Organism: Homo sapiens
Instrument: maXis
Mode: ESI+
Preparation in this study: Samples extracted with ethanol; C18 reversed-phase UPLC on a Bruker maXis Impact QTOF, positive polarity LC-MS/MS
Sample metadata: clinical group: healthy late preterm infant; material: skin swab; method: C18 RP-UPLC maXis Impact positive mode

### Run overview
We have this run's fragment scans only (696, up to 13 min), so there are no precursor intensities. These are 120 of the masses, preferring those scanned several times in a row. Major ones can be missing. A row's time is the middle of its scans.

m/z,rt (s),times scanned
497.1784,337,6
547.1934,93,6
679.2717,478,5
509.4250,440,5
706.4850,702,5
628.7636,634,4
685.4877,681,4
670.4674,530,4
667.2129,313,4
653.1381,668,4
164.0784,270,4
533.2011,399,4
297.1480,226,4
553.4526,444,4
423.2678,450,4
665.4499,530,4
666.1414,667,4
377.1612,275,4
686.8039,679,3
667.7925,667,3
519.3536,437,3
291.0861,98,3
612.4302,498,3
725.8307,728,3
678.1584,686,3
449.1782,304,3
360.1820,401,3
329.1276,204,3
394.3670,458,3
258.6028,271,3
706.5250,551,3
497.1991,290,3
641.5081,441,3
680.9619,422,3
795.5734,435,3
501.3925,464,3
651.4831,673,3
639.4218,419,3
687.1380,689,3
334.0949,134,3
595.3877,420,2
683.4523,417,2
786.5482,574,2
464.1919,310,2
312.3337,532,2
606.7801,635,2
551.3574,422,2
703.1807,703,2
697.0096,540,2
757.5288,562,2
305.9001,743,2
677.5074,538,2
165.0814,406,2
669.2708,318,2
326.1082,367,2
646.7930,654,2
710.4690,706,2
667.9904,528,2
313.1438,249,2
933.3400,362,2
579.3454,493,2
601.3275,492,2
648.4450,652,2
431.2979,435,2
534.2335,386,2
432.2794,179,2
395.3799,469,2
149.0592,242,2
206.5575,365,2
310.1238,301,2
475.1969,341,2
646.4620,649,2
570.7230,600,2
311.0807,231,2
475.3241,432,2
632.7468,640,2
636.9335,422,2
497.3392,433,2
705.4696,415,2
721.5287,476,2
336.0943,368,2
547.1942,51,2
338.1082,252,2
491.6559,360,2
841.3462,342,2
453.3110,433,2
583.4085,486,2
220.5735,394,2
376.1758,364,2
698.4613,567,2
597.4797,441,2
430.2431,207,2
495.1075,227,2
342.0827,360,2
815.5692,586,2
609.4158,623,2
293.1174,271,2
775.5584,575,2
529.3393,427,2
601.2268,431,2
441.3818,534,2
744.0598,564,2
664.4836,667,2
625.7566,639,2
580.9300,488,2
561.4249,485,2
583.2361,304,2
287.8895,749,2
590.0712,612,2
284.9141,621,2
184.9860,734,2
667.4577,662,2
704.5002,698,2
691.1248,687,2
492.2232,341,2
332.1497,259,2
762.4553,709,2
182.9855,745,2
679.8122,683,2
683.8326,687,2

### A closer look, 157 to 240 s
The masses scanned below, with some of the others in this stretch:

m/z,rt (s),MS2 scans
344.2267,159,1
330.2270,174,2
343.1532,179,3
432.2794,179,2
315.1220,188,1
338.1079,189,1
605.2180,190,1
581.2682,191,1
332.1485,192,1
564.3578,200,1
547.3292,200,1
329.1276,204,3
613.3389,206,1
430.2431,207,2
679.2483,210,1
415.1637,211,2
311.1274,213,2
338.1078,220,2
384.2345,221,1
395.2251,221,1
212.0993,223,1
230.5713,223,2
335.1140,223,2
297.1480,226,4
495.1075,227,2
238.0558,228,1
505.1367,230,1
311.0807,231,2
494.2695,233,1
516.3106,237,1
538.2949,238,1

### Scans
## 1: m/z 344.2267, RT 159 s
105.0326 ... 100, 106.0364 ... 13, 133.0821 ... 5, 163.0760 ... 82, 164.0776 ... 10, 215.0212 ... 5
[M+NH4]+ of C14H30O8, probably heptaethylene glycol, OCCOCCOCCOCCOCCOCCOCCO. Estimated probability 0.79. Likely class: Organooxygen compounds. A better scan would help confirm this.
Possible structures for C14H30O8 [M+NH4]+ (probability):
- heptaethylene glycol, OCCOCCOCCOCCOCCOCCOCCO: 79%
- something else: 21%

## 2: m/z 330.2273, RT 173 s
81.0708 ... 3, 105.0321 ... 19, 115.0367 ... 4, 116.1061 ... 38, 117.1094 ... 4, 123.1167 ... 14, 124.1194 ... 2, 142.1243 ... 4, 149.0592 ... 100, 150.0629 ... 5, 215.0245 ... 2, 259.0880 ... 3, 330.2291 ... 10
Ion formula probably C17H32NO5+. The call may need more than this one scan. Estimated probability 0.67.

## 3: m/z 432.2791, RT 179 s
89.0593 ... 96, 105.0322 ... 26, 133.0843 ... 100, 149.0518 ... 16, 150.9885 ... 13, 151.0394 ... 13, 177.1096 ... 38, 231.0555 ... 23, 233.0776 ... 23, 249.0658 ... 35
[M+NH4]+ of C18H38O10, probably Nonaethylene glycol, OCCOCCOCCOCCOCCOCCOCCOCCOCCO. Estimated probability 0.83. Likely class: Organooxygen compounds.
Possible structures for C18H38O10 [M+NH4]+ (probability):
- Nonaethylene glycol, OCCOCCOCCOCCOCCOCCOCCOCCOCCO: 83%
- something else: 17%

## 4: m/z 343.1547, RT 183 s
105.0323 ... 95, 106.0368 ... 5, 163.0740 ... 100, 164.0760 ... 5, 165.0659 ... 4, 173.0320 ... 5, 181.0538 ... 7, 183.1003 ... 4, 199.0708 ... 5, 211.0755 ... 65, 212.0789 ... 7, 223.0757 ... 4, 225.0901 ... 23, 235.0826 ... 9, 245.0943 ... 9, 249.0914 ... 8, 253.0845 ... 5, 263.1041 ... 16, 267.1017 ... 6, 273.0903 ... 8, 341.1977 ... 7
Assigned ions: 211.0755 C14H11O2+, 163.0740 C10H11O2+, 105.0323 C7H5O+. [M+H]+ of C20H22O5; a weak lead is Di(propylene glycol) dibenzoate, CC(COCC(C)OC(=O)c1ccccc1)OC(=O)c1ccccc1 or something close to it. Estimated probability 0.70.
Possible structures for C20H22O5 [M+H]+ (probability):
- Di(propylene glycol) dibenzoate, CC(COCC(C)OC(=O)c1ccccc1)OC(=O)c1ccccc1: 39%
- 2-(2-benzoyloxypropoxy)propyl benzoate, CC(COC(=O)c1ccccc1)OCC(C)OC(=O)c1ccccc1: 23%
- 3-(3-benzoyloxypropoxy)propyl benzoate, O=C(OCCCOCCCOC(=O)c1ccccc1)c1ccccc1: 10%
- 3-(2-benzoyloxypropoxy)propyl benzoate, CC(COCCCOC(=O)c1ccccc1)OC(=O)c1ccccc1: 7%
- something else: 21%

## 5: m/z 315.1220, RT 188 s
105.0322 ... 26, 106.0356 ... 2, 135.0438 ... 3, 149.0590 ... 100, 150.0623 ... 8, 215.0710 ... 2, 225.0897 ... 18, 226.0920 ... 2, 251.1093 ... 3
[M+H]+ of C18H18O5; best candidate, uncertain: Diethylene glycol dibenzoate, O=C(OCCOCCOC(=O)c1ccccc1)c1ccccc1. A better scan would help confirm this. Estimated probability 0.64.
Possible structures for C18H18O5 [M+H]+ (probability):
- Diethylene glycol dibenzoate, O=C(OCCOCCOC(=O)c1ccccc1)c1ccccc1: 64%
- something else: 36%

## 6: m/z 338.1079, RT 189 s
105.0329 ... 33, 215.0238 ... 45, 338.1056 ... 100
Ion formula probably C18H18NaO5+. The selected precursor is its M+1 isotope peak.

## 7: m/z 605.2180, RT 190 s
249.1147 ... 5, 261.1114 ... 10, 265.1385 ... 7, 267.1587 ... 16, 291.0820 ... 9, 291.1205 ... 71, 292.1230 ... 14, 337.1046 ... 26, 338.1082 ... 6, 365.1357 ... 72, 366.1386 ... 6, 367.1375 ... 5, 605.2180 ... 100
[M+Na]+ of C28H38O13; probably Lyoniresinol 9'-glucoside, COc1cc(C2c3c(cc(OC)c(O)c3OC)CC(CO)C2COC2OC(CO)C(O)C(O)C2O)cc(OC)c1O or a near isomer. Estimated probability 0.73. Likely class: Lignan glycosides.

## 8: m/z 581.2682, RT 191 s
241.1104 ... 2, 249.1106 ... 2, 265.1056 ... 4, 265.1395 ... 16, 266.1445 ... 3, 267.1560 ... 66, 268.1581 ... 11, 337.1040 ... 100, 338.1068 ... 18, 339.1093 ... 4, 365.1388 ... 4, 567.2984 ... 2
Ion formula probably C31H42NaO9+. A better scan would help confirm this. Estimated probability 0.74.

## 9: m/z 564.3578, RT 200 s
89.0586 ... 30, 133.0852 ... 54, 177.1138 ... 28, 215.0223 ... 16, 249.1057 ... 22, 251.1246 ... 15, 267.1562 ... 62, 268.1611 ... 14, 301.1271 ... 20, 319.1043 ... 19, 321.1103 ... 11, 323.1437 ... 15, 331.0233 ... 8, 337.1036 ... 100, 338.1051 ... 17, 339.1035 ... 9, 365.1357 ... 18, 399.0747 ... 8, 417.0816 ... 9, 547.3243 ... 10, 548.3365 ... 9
The ion is C24H54NO13+. A better scan would help confirm this. Some main peaks are unassigned, so the spectrum may be mixed.

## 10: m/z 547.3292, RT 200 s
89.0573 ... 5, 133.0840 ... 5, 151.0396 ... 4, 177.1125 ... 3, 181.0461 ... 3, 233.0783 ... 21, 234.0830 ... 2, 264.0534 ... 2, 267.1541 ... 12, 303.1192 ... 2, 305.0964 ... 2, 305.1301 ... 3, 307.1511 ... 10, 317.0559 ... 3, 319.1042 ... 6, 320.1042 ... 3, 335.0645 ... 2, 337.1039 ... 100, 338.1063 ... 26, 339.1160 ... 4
Ion formula probably C24H51O13+. A better scan would help confirm this. Some main peaks are unassigned, so the spectrum may be mixed.

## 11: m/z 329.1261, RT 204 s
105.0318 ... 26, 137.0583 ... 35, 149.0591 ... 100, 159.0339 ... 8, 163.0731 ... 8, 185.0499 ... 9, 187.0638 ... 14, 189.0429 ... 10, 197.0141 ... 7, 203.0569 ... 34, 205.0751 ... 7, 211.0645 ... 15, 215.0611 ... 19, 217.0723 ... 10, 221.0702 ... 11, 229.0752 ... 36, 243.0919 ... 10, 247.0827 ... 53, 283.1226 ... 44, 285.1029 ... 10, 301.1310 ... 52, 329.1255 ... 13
Neutral losses: CO to 301.1310, CH2O2 to 283.1226. Tentative formulas, best first: C16H17N4O4+, score 0.20. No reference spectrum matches.

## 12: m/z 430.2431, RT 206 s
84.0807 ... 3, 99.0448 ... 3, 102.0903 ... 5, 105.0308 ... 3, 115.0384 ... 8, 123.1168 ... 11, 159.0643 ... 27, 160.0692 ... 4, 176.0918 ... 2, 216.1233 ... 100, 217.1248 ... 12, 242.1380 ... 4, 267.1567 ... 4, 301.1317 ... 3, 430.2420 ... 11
[M+H]+ of C21H35NO8, probably COC(=O)CCC(=O)OCCN1C(C)(C)CC(OC(=O)CCC(=O)OC)CC1(C)C. Estimated probability 0.78. Likely class: Carboxylic acids and derivatives.
Possible structures for C21H35NO8 [M+H]+ (probability):
- COC(=O)CCC(=O)OCCN1C(C)(C)CC(OC(=O)CCC(=O)OC)CC1(C)C: 78%
- something else: 22%

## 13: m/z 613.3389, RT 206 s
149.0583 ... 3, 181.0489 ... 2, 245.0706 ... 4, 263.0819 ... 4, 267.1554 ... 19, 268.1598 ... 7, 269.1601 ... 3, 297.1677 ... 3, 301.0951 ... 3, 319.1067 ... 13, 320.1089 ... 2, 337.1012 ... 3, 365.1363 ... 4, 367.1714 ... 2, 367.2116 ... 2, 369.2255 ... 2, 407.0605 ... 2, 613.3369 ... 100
Ion formula probably C26H54NaO14+. Another ion of the same compound would help confirm this.

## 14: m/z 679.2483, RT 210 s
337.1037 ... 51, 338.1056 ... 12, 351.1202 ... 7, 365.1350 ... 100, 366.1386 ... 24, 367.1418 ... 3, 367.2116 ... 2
Ion formula probably C38H40NaO10+. Another ion of the same compound would help confirm this. Estimated probability 0.86.

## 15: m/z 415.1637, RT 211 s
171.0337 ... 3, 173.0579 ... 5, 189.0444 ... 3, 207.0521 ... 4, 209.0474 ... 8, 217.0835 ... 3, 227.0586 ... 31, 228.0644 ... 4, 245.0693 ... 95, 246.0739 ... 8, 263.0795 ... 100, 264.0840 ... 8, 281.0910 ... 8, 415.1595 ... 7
Ion formula probably C19H27O10+. May be an in-source fragment. Some main peaks are unassigned, so the spectrum may be mixed.

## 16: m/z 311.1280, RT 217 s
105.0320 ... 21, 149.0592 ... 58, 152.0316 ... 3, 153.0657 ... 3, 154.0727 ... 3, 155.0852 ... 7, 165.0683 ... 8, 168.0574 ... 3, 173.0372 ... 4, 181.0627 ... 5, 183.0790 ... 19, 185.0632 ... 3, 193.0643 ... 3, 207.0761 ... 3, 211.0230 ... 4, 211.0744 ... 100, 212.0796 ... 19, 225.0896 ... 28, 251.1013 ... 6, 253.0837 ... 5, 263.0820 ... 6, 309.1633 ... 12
Likely formula C19H18O4 ([M+H]+, ion C19H19O4+). Estimated probability 0.88.

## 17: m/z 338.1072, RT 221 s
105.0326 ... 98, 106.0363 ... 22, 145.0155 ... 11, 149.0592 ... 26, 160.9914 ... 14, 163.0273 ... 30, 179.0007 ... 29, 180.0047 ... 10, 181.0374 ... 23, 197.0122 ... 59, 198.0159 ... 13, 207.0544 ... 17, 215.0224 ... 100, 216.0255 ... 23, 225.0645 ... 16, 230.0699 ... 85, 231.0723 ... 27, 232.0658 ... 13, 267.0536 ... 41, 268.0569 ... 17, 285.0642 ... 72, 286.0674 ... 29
Ion formula probably C18H18NaO5+. The selected precursor is its M+1 isotope peak.

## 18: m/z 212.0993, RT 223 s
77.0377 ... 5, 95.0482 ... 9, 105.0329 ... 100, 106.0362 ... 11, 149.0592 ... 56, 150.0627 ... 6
[M+H]+ of C11H14O4; best candidate, uncertain: 2-(2-Hydroxyethoxy)ethyl benzoate, O=C(OCCOCCO)c1ccccc1. Estimated probability 0.70. Likely class: Benzene and substituted derivatives. The selected precursor is its M+1 isotope peak.

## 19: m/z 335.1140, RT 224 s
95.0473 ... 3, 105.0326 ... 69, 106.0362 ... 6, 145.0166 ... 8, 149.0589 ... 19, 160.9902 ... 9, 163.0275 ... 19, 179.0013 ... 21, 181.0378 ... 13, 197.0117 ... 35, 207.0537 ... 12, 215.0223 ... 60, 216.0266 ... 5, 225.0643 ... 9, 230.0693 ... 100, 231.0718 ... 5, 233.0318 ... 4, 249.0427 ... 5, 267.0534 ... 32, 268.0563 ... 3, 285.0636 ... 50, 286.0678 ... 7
Likely metal adduct ion. Estimated probability 0.66.

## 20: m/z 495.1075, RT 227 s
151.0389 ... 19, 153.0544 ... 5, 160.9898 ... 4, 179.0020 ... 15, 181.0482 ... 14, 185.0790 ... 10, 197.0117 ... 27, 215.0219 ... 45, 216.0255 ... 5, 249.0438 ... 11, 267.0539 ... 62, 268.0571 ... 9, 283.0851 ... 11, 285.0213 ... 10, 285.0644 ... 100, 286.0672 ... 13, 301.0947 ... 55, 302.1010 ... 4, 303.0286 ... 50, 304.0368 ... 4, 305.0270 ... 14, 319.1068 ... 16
Tentative formulas, best first: C21H23N2O10S+, score 0.25. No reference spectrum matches.

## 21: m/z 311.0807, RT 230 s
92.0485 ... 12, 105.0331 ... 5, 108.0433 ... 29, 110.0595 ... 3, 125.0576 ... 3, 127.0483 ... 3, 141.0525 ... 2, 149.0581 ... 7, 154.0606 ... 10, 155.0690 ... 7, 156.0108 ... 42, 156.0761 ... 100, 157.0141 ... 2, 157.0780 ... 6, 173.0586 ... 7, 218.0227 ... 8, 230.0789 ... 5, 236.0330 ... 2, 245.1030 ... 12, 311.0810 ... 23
[M+H]+ of C12H14N4O4S, probably Sulfadimethoxine, COc1cc(NS(=O)(=O)c2ccc(N)cc2)nc(OC)n1. Estimated probability 0.79. Likely class: Benzene and substituted derivatives.
Possible structures for C12H14N4O4S [M+H]+ (probability):
- Sulfadimethoxine, COc1cc(NS(=O)(=O)c2ccc(N)cc2)nc(OC)n1: 79%
- sulphamoprine, COc1cc(OC)nc(NS(=O)(=O)c2ccc(N)cc2)n1: 9%
- Sulfadoxine, COc1ncnc(NS(=O)(=O)c2ccc(N)cc2)c1OC: 5%
- something else: 7%

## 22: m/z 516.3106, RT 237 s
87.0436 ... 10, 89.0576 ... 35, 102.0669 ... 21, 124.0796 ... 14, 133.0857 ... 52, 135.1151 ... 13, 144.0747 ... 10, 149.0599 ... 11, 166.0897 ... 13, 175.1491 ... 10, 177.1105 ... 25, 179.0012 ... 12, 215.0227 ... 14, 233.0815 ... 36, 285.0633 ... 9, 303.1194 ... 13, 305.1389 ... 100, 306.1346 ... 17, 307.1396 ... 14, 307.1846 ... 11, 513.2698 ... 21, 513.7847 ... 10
Ion formula probably C26H46NO9+. A better scan would help confirm this.

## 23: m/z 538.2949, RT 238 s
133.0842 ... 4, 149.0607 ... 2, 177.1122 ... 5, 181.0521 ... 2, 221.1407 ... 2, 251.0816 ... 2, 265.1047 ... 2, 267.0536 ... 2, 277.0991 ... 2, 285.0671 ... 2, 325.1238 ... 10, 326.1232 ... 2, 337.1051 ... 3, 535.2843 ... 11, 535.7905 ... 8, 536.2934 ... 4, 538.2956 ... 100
Ion formula probably C26H45NNaO9+. Another ion of the same compound would help confirm this.

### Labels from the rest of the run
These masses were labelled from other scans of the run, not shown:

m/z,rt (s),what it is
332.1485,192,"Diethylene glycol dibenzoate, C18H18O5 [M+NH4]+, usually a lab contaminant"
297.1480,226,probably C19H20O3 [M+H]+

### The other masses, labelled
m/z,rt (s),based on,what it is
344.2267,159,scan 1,"likely heptaethylene glycol, C14H30O8 [M+NH4]+, usually a lab contaminant"
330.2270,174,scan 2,tentatively C17H32NO5+
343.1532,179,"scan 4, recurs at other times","tentatively Di(propylene glycol) dibenzoate or an isomer, C20H22O5 [M+H]+, usually a lab contaminant (perhaps background, or a peak's tail)"
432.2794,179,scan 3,"likely Nonaethylene glycol, C18H38O10 [M+NH4]+, usually a lab contaminant"
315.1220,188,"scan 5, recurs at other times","tentatively Diethylene glycol dibenzoate, C18H18O5 [M+H]+, usually a lab contaminant (perhaps background, or a peak's tail)"
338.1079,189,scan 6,perhaps an isotope peak of C18H18NaO5+
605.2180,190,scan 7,"likely Lyoniresinol 9'-glucoside or an isomer, C28H38O13 [M+Na]+"
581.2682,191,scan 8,tentatively C31H42NaO9+
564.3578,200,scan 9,probably C24H54NO13+ (the spectrum may be mixed)
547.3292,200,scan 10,tentatively C24H51O13+ (the spectrum may be mixed)
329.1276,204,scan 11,unassigned
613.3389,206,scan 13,tentatively C26H54NaO14+
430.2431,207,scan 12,"likely COC(=O)CCC(=O)OCCN1C(C)(C)CC(OC(=O)CCC(=O)OC)CC1(C)C, C21H35NO8 [M+H]+, usually a lab contaminant"
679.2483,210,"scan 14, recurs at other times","tentatively C38H40NaO10+ (perhaps background, or a peak's tail)"
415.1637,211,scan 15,tentatively C19H27O10+ (the spectrum may be mixed)
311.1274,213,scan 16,probably C19H18O4 [M+H]+
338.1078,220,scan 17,perhaps an isotope peak of C18H18NaO5+
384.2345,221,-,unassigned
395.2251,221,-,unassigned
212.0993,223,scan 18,perhaps an isotope peak of C11H15O4+
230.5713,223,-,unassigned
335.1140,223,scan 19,probably a metal adduct ion
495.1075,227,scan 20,unassigned
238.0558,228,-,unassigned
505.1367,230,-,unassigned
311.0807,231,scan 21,"likely Sulfadimethoxine, C12H14N4O4S [M+H]+, often an added standard"
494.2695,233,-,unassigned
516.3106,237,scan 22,tentatively C26H46NO9+
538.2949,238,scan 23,tentatively C26H45NNaO9+